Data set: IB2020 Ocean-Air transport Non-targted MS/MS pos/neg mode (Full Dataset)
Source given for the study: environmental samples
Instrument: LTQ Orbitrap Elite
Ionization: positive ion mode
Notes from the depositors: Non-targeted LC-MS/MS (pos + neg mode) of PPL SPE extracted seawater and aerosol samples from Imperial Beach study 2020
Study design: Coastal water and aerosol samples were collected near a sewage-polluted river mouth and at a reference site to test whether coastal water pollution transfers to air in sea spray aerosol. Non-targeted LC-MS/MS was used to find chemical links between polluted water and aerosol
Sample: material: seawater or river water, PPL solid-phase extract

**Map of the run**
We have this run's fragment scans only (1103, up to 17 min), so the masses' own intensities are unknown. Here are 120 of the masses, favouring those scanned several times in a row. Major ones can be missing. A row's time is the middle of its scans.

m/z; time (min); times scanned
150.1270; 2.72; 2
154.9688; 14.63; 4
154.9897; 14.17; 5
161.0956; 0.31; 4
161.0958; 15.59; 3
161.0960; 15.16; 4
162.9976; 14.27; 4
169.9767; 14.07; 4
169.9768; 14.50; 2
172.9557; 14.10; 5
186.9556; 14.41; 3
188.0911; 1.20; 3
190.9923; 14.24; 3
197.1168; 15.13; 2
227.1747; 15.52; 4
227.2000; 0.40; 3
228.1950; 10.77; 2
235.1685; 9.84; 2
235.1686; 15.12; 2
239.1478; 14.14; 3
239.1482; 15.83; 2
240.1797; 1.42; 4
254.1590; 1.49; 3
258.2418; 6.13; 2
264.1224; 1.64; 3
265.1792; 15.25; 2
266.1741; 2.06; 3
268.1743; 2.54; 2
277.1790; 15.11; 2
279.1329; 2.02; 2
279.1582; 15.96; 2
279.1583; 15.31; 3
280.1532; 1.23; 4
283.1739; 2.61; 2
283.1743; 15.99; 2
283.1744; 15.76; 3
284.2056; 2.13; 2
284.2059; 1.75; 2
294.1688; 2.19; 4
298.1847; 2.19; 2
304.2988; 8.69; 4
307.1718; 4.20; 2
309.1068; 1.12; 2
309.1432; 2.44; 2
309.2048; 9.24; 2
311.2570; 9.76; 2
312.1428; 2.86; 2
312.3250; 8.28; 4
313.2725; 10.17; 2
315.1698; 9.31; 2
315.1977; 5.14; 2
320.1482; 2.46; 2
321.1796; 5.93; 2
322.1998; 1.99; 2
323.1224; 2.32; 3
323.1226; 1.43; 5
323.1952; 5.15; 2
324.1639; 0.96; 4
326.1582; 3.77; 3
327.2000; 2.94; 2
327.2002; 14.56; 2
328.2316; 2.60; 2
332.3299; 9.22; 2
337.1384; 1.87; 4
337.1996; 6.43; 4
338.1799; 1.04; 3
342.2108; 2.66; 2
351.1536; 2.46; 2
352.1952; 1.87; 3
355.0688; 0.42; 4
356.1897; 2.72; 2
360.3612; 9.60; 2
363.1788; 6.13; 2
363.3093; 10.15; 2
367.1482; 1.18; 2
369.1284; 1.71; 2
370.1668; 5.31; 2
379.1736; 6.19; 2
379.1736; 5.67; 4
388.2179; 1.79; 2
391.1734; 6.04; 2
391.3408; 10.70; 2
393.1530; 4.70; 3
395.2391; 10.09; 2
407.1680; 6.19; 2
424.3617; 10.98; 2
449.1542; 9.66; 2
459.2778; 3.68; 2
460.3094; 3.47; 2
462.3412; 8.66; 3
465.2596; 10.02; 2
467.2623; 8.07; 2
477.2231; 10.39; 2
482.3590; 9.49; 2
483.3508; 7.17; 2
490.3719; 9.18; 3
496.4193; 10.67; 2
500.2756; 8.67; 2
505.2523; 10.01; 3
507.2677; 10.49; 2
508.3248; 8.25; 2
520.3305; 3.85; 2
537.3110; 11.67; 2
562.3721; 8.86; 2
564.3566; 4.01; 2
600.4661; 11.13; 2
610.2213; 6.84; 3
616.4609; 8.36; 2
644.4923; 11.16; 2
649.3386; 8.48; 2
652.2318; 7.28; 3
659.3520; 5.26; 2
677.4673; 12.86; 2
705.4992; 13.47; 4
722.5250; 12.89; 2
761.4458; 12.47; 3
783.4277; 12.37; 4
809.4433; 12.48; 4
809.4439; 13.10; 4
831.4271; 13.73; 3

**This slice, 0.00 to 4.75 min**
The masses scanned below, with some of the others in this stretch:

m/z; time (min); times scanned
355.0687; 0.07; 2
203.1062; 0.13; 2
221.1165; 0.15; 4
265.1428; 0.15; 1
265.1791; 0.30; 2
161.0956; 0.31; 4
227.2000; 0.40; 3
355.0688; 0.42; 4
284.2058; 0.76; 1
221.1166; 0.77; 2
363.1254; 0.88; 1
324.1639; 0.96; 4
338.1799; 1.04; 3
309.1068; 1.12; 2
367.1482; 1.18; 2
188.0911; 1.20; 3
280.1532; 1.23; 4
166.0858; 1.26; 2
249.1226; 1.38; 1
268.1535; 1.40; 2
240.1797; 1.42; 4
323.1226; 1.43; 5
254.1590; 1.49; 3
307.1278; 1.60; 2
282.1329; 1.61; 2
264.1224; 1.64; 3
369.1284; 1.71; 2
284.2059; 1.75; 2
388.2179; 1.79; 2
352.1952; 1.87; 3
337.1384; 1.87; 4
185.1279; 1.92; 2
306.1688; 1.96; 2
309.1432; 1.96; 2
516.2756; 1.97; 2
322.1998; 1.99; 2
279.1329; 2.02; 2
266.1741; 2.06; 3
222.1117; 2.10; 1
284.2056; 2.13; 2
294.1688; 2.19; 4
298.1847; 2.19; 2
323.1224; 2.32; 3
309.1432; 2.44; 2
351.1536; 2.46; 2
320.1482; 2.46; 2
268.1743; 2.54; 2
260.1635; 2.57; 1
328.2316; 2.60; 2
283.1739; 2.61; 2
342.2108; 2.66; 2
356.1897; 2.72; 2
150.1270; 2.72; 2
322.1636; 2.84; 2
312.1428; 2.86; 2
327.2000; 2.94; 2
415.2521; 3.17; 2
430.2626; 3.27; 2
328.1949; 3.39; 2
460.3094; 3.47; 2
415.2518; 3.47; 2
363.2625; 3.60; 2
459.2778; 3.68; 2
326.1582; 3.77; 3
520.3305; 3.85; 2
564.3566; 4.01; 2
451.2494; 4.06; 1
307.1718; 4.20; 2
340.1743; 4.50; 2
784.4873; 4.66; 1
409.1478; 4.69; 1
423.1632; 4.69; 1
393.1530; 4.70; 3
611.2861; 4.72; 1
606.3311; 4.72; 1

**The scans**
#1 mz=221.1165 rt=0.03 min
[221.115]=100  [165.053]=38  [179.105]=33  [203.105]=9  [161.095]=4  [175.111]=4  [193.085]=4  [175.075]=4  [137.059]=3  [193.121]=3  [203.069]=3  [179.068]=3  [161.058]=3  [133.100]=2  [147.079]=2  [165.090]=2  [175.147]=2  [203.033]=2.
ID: Ion formula C13H17O3+; adduct and structure open.
Assigned peaks: 133.100: C10H13+ (C3H4O3 lost) | 137.059: C8H9O2+ (C5H8O lost) | 147.079: C10H11O+ (C3H6O2 lost) | 161.058: C10H9O2+ (C3H8O lost) | 161.095: C11H13O+ (C2H4O2 lost) | 165.053: C9H9O3+ (C4H8 lost) | 165.090: C10H13O2+ (C3H4O lost) | 175.075: C11H11O2+ (C2H6O lost) | 175.111: C12H15O+ (CH2O2 lost) | 179.068: C10H11O3+ (C3H6 lost) | 179.105: C11H15O2+ (C2H2O lost) | 193.085: C11H13O3+ (C2H4 lost) | 193.121: C12H17O2+ (CO lost) | 203.105: C13H15O2+ (H2O lost) | 221.115: C13H17O3+ precursor

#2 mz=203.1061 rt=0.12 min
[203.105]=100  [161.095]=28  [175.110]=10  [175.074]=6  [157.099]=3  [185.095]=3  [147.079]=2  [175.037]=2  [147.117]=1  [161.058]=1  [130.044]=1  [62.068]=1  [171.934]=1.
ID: Ion formula C13H15O2+; adduct and structure open.
Assigned peaks: 147.079: C10H11O+ (C3H4O lost) | 147.117: C11H15+ (C2O2 lost) | 157.099: C12H13+ (CH2O2 lost) | 161.058: C10H9O2+ (C3H6 lost) | 161.095: C11H13O+ (C2H2O lost) | 175.074: C11H11O2+ (C2H4 lost) | 175.110: C12H15O+ (CO lost) | 185.095: C13H13O+ (H2O lost) | 203.105: C13H15O2+ precursor

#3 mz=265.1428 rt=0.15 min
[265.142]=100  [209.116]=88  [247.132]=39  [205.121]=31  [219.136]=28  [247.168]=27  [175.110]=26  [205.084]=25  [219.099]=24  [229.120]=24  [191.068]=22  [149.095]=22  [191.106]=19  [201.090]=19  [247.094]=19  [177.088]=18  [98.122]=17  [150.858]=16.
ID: Likely formula C15H20O4 ([M+H]+, ion C15H21O4+).
Assigned peaks: 149.095: C10H13O+ (C5H8O3 lost) | 175.110: C12H15O+ (C3H6O3 lost) | 191.068: C11H11O3+ (C4H10O lost) | 191.106: C12H15O2+ (C3H6O2 lost) | 201.090: C13H13O2+ | 205.084: C12H13O3+ (C3H8O lost) | 205.121: C13H17O2+ (C2H4O2 lost) | 209.116: C12H17O3+ (C3H4O lost) | 219.136: C14H19O2+ (CH2O2 lost) | 229.120: C15H17O2+ (2 H2O lost) | 247.132: C15H19O3+ (H2O lost) | 265.142: C15H21O4+ precursor

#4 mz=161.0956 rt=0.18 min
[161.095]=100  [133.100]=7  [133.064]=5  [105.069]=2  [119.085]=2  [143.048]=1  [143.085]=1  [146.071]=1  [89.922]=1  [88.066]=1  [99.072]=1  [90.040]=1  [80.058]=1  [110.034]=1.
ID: Ion formula C11H13O+; adduct and structure open.
Assigned peaks: 105.069: C8H9+ (C3H4O lost) | 119.085: C9H11+ (C2H2O lost) | 133.064: C9H9O+ (C2H4 lost) | 133.100: C10H13+ (CO lost) | 143.085: C11H11+ (H2O lost) | 146.071: C10H10O+• | 161.095: C11H13O+ precursor

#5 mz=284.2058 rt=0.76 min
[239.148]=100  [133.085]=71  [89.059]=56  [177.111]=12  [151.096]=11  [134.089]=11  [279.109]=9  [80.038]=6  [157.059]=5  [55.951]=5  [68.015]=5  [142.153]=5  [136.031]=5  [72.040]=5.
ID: Likely formula C12H26O6 ([M+NH4]+, ion C12H30NO6+). Likely class: Organooxygen compounds.
Ranked candidates for C12H26O6 [M+NH4]+: 3,6,9,12,15-Pentaoxaheptadecan-1-ol, CCOCCOCCOCCOCCOCCO: 0.51 | none of these: 0.49
Assigned peaks: 89.059: C4H9O2+ | 133.085: C6H13O3+ | 151.096: C6H15O4+ (C6H15NO2 lost) | 239.148: C10H23O6+ (C2H7N lost)

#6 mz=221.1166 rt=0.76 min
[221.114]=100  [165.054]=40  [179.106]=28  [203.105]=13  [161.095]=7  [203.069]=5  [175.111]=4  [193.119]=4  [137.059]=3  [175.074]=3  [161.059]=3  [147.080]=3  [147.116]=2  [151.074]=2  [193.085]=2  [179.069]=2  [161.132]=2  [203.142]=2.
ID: Ion formula C13H17O3+; adduct and structure open.
Assigned peaks: 137.059: C8H9O2+ (C5H8O lost) | 147.080: C10H11O+ (C3H6O2 lost) | 147.116: C11H15+ (C2H2O3 lost) | 151.074: C9H11O2+ (C4H6O lost) | 161.059: C10H9O2+ (C3H8O lost) | 161.095: C11H13O+ (C2H4O2 lost) | 165.054: C9H9O3+ (C4H8 lost) | 175.074: C11H11O2+ (C2H6O lost) | 175.111: C12H15O+ (CH2O2 lost) | 179.069: C10H11O3+ (C3H6 lost) | 179.106: C11H15O2+ (C2H2O lost) | 193.085: C11H13O3+ (C2H4 lost) | 203.105: C13H15O2+ (H2O lost) | 221.114: C13H17O3+ precursor

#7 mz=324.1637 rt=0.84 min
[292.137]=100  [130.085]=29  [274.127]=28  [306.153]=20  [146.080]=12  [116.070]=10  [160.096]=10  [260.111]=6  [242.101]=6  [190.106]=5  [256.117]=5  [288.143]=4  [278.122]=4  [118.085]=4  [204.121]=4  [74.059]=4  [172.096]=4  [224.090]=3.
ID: Ion formula C13H26NO8+; adduct and structure open.
Assigned peaks: 74.059: C3H8NO+ | 116.070: C5H10NO2+ | 118.085: C5H12NO2+ | 130.085: C6H12NO2+ (C7H14O6 lost) | 146.080: C6H12NO3+ (C7H14O5 lost) | 160.096: C7H14NO3+ (C6H12O5 lost) | 190.106: C8H16NO4+ (C5H10O4 lost) | 204.121: C9H18NO4+ (C4H8O4 lost) | 242.101: C11H16NO5+ | 256.117: C12H18NO5+ | 260.111: C11H18NO6+ | 274.127: C12H20NO6+ | 278.122: C11H20NO7+ (C2H6O lost) | 288.143: C13H22NO6+ (2 H2O lost) | 292.137: C12H22NO7+ (CH4O lost) | 306.153: C13H24NO7+ (H2O lost)

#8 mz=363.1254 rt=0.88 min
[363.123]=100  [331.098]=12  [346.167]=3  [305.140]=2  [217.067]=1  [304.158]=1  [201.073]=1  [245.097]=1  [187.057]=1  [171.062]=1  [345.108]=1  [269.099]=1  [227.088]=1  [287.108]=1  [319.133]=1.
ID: Neutral losses: CH4O to 331.098, C6H10O4 to 217.067.

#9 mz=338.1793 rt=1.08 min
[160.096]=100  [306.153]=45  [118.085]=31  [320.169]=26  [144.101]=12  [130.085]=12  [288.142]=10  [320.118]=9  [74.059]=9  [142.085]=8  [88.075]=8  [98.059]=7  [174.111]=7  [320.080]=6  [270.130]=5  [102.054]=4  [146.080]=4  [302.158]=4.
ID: Ion formula C14H28NO8+; adduct and structure open.
Assigned peaks: 74.059: C3H8NO+ | 88.075: C4H10NO+ | 98.059: C5H8NO+ | 102.054: C4H8NO2+ | 118.085: C5H12NO2+ | 130.085: C6H12NO2+ | 142.085: C7H12NO2+ (C7H16O6 lost) | 144.101: C7H14NO2+ (C7H14O6 lost) | 160.096: C7H14NO3+ (C7H14O5 lost) | 174.111: C8H16NO3+ (C6H12O5 lost) | 288.142: C13H22NO6+ | 306.153: C13H24NO7+ (CH4O lost)

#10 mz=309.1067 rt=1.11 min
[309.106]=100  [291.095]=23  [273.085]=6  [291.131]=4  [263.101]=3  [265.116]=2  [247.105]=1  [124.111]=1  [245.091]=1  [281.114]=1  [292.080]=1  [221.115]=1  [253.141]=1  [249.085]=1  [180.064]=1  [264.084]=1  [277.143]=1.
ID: Ion formula C14H17N2O6+; adduct and structure open.
Ranked candidates: Indicaxanthin, O=C([O-])C1=CC(=CC=[N+]2CCCC2C(=O)O)CC(C(=O)O)N1 as [M+H]+: 0.21 | O=C(O)C1=NC(C(=O)O)CC(C=CNC(CCCO)C(=O)O)=C1 as [M+H-H2O]+: 0.04 | none of these: 0.75
Assigned peaks: 124.111: C8H14N+ (C6H3NO6 lost) | 221.115: C13H17O3+ (CN2O3 lost) | 245.091: C13H13N2O3+ (CH2O2 + H2O lost) | 247.105: C13H15N2O3+ (CH2O3 lost) | 249.085: C12H13N2O4+ (C2H4O2 lost) | 263.101: C13H15N2O4+ (CH2O2 lost) | 265.116: C13H17N2O4+ (CO2 lost) | 273.085: C14H13N2O4+ (2 H2O lost) | 291.095: C14H15N2O5+ (H2O lost) | 292.080: C14H14NO6+ (NH3 lost) | 309.106: C14H17N2O6+ precursor

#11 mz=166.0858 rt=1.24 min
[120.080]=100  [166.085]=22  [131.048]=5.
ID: Best structure, with high confidence: Phenylalanine, NC(Cc1ccccc1)C(=O)O (C9H11NO2, [M+H]+). Likely class: Carboxylic acids and derivatives.
Ranked candidates for C9H11NO2 [M+H]+: Phenylalanine, NC(Cc1ccccc1)C(=O)O: 0.93 | none of these: 0.07
Assigned peaks: 120.080: C8H10N+ phenylalanine immonium | 131.048: C9H7O+ (H2O + NH3 lost) | 166.085: C9H12NO2+ precursor

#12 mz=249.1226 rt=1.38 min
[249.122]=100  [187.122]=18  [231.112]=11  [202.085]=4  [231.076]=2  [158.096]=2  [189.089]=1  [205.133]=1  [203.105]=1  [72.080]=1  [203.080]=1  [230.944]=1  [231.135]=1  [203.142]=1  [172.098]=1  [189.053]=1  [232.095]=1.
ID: Ion formula C13H17N2O3+; adduct and structure open.
Assigned peaks: 72.080: C4H10N+ (C9H7NO3 lost) | 158.096: C11H12N+ (C2H5NO3 lost) | 187.122: C12H15N2+ (CH2O3 lost) | 189.089: C12H13O2+ (CH4N2O lost) | 202.085: C12H12NO2+ (CH5NO lost) | 203.080: C11H11N2O2+ (C2H6O lost) | 205.133: C12H17N2O+ (CO2 lost) | 231.112: C13H15N2O2+ (H2O lost) | 249.122: C13H17N2O3+ precursor

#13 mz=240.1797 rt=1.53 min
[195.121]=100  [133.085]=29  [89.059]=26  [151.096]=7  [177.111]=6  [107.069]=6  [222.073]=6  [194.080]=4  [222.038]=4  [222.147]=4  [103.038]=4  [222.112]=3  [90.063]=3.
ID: Likely formula C10H22O5 ([M+NH4]+, ion C10H26NO5+).
Ranked candidates for C10H22O5 [M+NH4]+: 3,6,9,12-Tetraoxatetradecan-1-ol, CCOCCOCCOCCOCCO: 0.43 | none of these: 0.57
Assigned peaks: 89.059: C4H9O2+ | 107.069: C4H11O3+ (C6H15NO2 lost) | 151.096: C6H15O4+ (C4H11NO lost) | 177.111: C8H17O4+ | 195.121: C8H19O5+ (C2H7N lost)

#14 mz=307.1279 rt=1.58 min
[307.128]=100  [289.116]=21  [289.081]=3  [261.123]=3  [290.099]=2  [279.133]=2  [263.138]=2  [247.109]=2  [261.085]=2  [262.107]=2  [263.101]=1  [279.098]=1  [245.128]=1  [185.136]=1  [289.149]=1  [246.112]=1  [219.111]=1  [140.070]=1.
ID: Ion formula C15H19N2O5+; adduct and structure open.
Assigned peaks: 140.070: C7H10NO2+ (C8H9NO3 lost) | 219.111: C12H15N2O2+ (C3H4O3 lost) | 261.085: C13H13N2O4+ (C2H6O lost) | 263.101: C13H15N2O4+ (C2H4O lost) | 263.138: C14H19N2O3+ (CO2 lost) | 279.133: C14H19N2O4+ (CO lost) | 289.116: C15H17N2O4+ (H2O lost) | 307.128: C15H19N2O5+ precursor

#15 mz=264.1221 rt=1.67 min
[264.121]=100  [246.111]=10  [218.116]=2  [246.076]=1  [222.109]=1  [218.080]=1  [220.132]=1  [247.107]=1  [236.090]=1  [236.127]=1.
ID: Likely formula C14H17NO4 ([M+H]+, ion C14H18NO4+).
Assigned peaks: 218.080: C12H12NO3+ (C2H6O lost) | 218.116: C13H16NO2+ (CH2O2 lost) | 220.132: C13H18NO2+ (CO2 lost) | 236.090: C12H14NO4+ (C2H4 lost) | 236.127: C13H18NO3+ (CO lost) | 246.111: C14H16NO3+ (H2O lost) | 264.121: C14H18NO4+ precursor

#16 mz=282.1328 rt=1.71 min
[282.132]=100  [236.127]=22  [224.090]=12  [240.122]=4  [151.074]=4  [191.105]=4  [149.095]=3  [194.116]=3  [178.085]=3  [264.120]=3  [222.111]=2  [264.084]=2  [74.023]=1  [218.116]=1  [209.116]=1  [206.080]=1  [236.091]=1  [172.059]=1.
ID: Likely formula C14H19NO5 ([M+H]+, ion C14H20NO5+).
Ranked candidates for C14H19NO5 [M+H]+: CC(=O)C=CC=C(C)C1CNC(C(=O)O)C1CC(=O)O (in silico): 0.22 | none of these: 0.78
Assigned peaks: 74.023: C2H4NO2+ | 149.095: C10H13O+ (C4H7NO4 lost) | 151.074: C9H11O2+ (C5H9NO3 lost) | 178.085: C10H12NO2+ (C4H8O3 lost) | 191.105: C12H15O2+ (C2H5NO3 lost) | 194.116: C11H16NO2+ (C3H4O3 lost) | 206.080: C11H12NO3+ (C3H8O2 lost) | 209.116: C12H17O3+ (C2H3NO2 lost) | 218.116: C13H16NO2+ (CH2O2 + H2O lost) | 222.111: C12H16NO3+ (C2H4O2 lost) | 224.090: C11H14NO4+ (C3H6O lost) | 236.091: C12H14NO4+ (C2H6O lost) | 236.127: C13H18NO3+ (CH2O2 lost) | 240.122: C12H18NO4+ (C2H2O lost) | 282.132: C14H20NO5+ precursor

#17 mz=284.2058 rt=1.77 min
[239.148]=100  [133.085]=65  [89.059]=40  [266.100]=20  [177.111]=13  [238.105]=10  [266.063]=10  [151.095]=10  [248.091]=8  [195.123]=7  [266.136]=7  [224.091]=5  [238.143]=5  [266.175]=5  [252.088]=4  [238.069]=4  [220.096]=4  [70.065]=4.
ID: Likely formula C12H26O6 ([M+NH4]+, ion C12H30NO6+).
Ranked candidates for C12H26O6 [M+NH4]+: 3,6,9,12,15-Pentaoxaheptadecan-1-ol, CCOCCOCCOCCOCCOCCO: 0.41 | none of these: 0.59
Assigned peaks: 89.059: C4H9O2+ | 133.085: C6H13O3+ | 151.095: C6H15O4+ (C6H15NO2 lost) | 239.148: C10H23O6+ (C2H7N lost)

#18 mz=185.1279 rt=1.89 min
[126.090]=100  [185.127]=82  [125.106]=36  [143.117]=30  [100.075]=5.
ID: Ion formula C9H17N2O2+; adduct and structure open.
Assigned peaks: 100.075: C5H10NO+ (C4H7NO lost) | 125.106: C7H13N2+ (C2H4O2 lost) | 126.090: C7H12NO+ (C2H5NO lost) | 143.117: C7H15N2O+ (C2H2O lost) | 185.127: C9H17N2O2+ precursor

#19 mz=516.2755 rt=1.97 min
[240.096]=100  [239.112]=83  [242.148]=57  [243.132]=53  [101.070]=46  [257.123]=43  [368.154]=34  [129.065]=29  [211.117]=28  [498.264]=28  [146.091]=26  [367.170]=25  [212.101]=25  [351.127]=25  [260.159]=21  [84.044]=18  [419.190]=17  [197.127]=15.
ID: Likely formula C21H37N7O8 ([M+H]+, ion C21H38N7O8+).
Ranked candidates for C21H37N7O8 [M+H]+: CC(C)CC(NC(=O)C(CCC(N)=O)NC(=O)C(CCC(N)=O)NC(=O)C(N)CCC(N)=O)C(=O)O (in silico): 0.07 | CCC(C)C(NC(=O)C(CCC(N)=O)NC(=O)C(CCC(N)=O)NC(=O)C(N)CCC(N)=O)C(=O)O (in silico): 0.05 | none of these: 0.88
Assigned peaks: 84.044: C4H6NO+ | 101.070: C4H9N2O+ | 129.065: C5H9N2O2+ | 146.091: C5H12N3O2+ | 197.127: C10H17N2O2+ | 211.117: C9H15N4O2+ | 212.101: C9H14N3O3+ | 239.112: C10H15N4O3+ | 240.096: C10H14N3O4+ | 242.148: C11H20N3O3+ | 243.132: C11H19N2O4+ | 257.123: C10H17N4O4+ | 260.159: C11H22N3O4+ | 367.170: C15H23N6O5+ (C6H15NO3 lost) | 368.154: C15H22N5O6+ (C6H16N2O2 lost) | 419.190: C20H27N4O6+ | 498.264: C21H36N7O7+ (H2O lost)

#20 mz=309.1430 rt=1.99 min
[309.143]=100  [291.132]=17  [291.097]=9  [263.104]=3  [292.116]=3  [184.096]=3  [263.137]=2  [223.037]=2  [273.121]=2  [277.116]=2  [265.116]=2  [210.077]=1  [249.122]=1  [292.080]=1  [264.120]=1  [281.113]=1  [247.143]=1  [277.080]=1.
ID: Ion formula C15H21N2O5+; adduct and structure open.
Assigned peaks: 184.096: C9H14NO3+ (C6H7NO2 lost) | 247.143: C14H19N2O2+ (CH2O3 lost) | 249.122: C13H17N2O3+ (C2H4O2 lost) | 263.137: C14H19N2O3+ (CH2O2 lost) | 264.120: C14H18NO4+ (CH3NO lost) | 265.116: C13H17N2O4+ (C2H4O lost) | 273.121: C15H17N2O3+ (2 H2O lost) | 277.116: C14H17N2O4+ (CH4O lost) | 291.132: C15H19N2O4+ (H2O lost) | 292.116: C15H18NO5+ (NH3 lost) | 309.143: C15H21N2O5+ precursor

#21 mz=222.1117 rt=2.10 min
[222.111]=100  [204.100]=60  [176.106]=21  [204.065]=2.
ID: Likely formula C12H15NO3 ([M+H]+, ion C12H16NO3+).
Assigned peaks: 176.106: C11H14NO+ (CH2O2 lost) | 204.100: C12H14NO2+ (H2O lost) | 222.111: C12H16NO3+ precursor

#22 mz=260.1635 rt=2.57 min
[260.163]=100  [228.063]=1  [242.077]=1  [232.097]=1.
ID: Best ion formula, uncertain: C16H22NO2+.

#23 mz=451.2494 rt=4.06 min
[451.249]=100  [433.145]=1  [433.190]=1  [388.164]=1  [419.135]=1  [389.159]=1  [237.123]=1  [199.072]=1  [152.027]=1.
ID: Best ion formula, uncertain: C19H40NaO10+. This ion alone may not settle the call.

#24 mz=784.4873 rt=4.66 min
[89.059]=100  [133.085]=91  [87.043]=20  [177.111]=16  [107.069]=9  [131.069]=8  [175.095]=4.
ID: Likely HO-PEG17-OH, OCCOCCOCCOCCOCCOCCOCCOCCOCCOCCOCCOCCOCCOCCOCCOCCOCCO (C34H70O18, [M+NH4]+).
Ranked candidates for C34H70O18 [M+NH4]+: HO-PEG17-OH, OCCOCCOCCOCCOCCOCCOCCOCCOCCOCCOCCOCCOCCOCCOCCOCCOCCO: 0.87 | none of these: 0.13
Assigned peaks: 87.043: C4H7O2+ | 89.059: C4H9O2+ from *CCOCCO | 107.069: C4H11O3+ from *OCCOCCO | 131.069: C6H11O3+ | 133.085: C6H13O3+ from *CCOCCOCCO | 175.095: C8H15O4+ | 177.111: C8H17O4+ from *CCOCCOCCOCCO

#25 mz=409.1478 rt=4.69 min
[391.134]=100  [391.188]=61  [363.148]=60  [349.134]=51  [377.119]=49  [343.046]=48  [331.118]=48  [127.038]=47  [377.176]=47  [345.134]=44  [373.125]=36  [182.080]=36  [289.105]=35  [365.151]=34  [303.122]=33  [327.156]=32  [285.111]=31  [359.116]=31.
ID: Neutral losses: CH4O to 377.119, 2 H2O to 373.125. Small ions: 127.038 C6H7O3+.

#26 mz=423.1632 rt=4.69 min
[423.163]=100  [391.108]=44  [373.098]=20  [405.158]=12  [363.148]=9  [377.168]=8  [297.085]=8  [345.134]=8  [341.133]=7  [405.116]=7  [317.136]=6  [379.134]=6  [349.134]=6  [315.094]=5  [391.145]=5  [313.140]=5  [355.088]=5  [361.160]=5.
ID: Best ion formula, uncertain: C21H27O9+. This scan alone may not settle the call.

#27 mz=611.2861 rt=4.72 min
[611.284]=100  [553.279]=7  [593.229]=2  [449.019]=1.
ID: Tentatively COC(=O)COCCOCCOCCOCCOCCOCCOCCOCCOCCOCCOCC(=O)O (C25H48O15, [M+Na]+). This ion alone may not settle the call.
Assigned peaks: 553.279: C23H46NaO13+ (C2H2O2 lost) | 611.284: C25H48NaO15+ precursor

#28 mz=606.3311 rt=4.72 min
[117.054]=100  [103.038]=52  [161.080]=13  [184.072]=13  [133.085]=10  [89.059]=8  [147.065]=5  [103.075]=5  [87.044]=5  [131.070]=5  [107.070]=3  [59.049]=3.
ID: Appears at about the same time as scan 27, and the two masses fit one molecule, C25H48O15, as [M+Na]+ there and [M+NH4]+ here. Likely COC(=O)COCCOCCOCCOCCOCCOCCOCCOCCOCCOCCOCC(=O)O (C25H48O15, [M+NH4]+).
Ranked candidates for C25H48O15 [M+NH4]+: COC(=O)COCCOCCOCCOCCOCCOCCOCCOCCOCCOCCOCC(=O)O: 0.70 | none of these: 0.30
Assigned peaks: 87.044: C4H7O2+ | 89.059: C4H9O2+ | 103.038: C4H7O3+ | 103.075: C5H11O2+ | 117.054: C5H9O3+ from *CCOCC(=O)OC | 133.085: C6H13O3+ | 147.065: C6H11O4+ | 161.080: C7H13O4+ from *CCOCCOCC(=O)OC

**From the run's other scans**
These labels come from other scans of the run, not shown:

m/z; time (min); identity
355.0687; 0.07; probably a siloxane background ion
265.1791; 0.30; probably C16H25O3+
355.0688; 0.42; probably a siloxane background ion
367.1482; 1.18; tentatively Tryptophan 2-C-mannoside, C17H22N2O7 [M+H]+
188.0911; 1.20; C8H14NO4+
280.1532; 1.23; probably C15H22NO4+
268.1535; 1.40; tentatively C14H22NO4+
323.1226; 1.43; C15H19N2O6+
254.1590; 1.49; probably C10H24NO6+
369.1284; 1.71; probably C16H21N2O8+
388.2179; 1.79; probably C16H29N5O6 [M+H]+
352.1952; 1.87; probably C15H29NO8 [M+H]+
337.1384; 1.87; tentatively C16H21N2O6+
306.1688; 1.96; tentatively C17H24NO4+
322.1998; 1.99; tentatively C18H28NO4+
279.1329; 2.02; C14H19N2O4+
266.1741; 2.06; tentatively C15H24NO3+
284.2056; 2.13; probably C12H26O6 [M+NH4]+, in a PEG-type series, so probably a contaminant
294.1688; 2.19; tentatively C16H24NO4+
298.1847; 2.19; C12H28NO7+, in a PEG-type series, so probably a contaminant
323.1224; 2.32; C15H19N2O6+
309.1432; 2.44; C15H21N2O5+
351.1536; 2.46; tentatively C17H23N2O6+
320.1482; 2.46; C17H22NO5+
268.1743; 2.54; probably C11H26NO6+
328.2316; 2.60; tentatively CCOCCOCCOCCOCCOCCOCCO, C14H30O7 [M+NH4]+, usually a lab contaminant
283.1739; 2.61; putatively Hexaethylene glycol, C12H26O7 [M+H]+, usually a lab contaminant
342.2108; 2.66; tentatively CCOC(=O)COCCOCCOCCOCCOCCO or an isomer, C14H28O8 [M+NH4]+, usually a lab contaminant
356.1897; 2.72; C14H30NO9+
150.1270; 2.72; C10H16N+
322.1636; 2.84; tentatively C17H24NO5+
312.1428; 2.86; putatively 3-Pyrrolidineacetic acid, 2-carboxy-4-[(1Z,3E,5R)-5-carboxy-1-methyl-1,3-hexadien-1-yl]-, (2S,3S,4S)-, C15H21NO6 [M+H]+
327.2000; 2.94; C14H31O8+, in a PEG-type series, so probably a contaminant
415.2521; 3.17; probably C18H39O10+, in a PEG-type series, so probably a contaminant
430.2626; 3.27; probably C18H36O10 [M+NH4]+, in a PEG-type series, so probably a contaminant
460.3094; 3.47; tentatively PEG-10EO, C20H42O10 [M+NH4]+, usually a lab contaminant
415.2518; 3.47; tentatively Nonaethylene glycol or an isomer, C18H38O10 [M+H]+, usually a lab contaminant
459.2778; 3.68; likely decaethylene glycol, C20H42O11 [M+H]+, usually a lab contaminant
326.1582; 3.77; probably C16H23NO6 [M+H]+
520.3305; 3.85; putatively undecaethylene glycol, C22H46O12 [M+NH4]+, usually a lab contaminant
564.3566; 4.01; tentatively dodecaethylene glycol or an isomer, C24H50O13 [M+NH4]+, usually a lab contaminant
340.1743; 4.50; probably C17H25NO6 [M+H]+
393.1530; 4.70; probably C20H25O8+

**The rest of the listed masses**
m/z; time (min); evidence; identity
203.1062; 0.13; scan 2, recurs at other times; C13H15O2+ (perhaps background, or a peak's tail)
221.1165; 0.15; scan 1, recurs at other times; C13H17O3+ (perhaps background, or a peak's tail)
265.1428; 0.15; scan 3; probably C15H20O4 [M+H]+
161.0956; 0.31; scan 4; C11H13O+
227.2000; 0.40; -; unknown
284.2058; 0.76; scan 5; probably C12H26O6 [M+NH4]+
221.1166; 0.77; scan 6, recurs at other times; C13H17O3+ (perhaps background, or a peak's tail)
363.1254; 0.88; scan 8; unknown
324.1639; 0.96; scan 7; C13H26NO8+
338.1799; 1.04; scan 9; C14H28NO8+
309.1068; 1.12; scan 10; C14H17N2O6+
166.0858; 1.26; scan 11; Phenylalanine, C9H11NO2 [M+H]+
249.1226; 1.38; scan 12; C13H17N2O3+
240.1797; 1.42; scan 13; probably C10H22O5 [M+NH4]+, in a PEG-type series, so probably a contaminant
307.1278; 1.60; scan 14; C15H19N2O5+
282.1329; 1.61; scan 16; probably C14H19NO5 [M+H]+
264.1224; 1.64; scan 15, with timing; probably [M+H-H2O]+ of the molecule that gives 282.1329 (C14H19NO5)
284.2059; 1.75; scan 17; probably C12H26O6 [M+NH4]+, in a PEG-type series, so probably a contaminant
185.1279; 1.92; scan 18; C9H17N2O2+
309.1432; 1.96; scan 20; C15H21N2O5+
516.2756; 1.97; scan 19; probably C21H37N7O8 [M+H]+
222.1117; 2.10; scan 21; probably C12H15NO3 [M+H]+
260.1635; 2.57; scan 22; tentatively C16H22NO2+
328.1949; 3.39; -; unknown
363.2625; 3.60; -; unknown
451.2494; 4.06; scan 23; tentatively C19H40NaO10+
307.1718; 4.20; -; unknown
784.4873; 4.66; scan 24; likely HO-PEG17-OH, C34H70O18 [M+NH4]+, usually a lab contaminant
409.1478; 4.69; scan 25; unknown
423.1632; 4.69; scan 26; tentatively C21H27O9+
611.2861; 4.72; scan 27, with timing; probably [M+Na]+ of the molecule that gives 606.3311 (C25H48O15), usually a lab contaminant
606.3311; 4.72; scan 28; likely COC(=O)COCCOCCOCCOCCOCCOCCOCCOCCOCCOCCOCC(=O)O, C25H48O15 [M+NH4]+, usually a lab contaminant

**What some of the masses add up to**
- At 1.61 min, 2 masses probably come from one molecule, C14H19NO5: 282.1329 [M+H]+ and 264.1224 [M+H-H2O]+.
- At 4.72 min, 2 masses probably come from one molecule, likely COC(=O)COCCOCCOCCOCCOCCOCCOCCOCCOCCOCCOCC(=O)O (C25H48O15), usually a lab contaminant: 606.3311 [M+NH4]+ and 611.2861 [M+Na]+.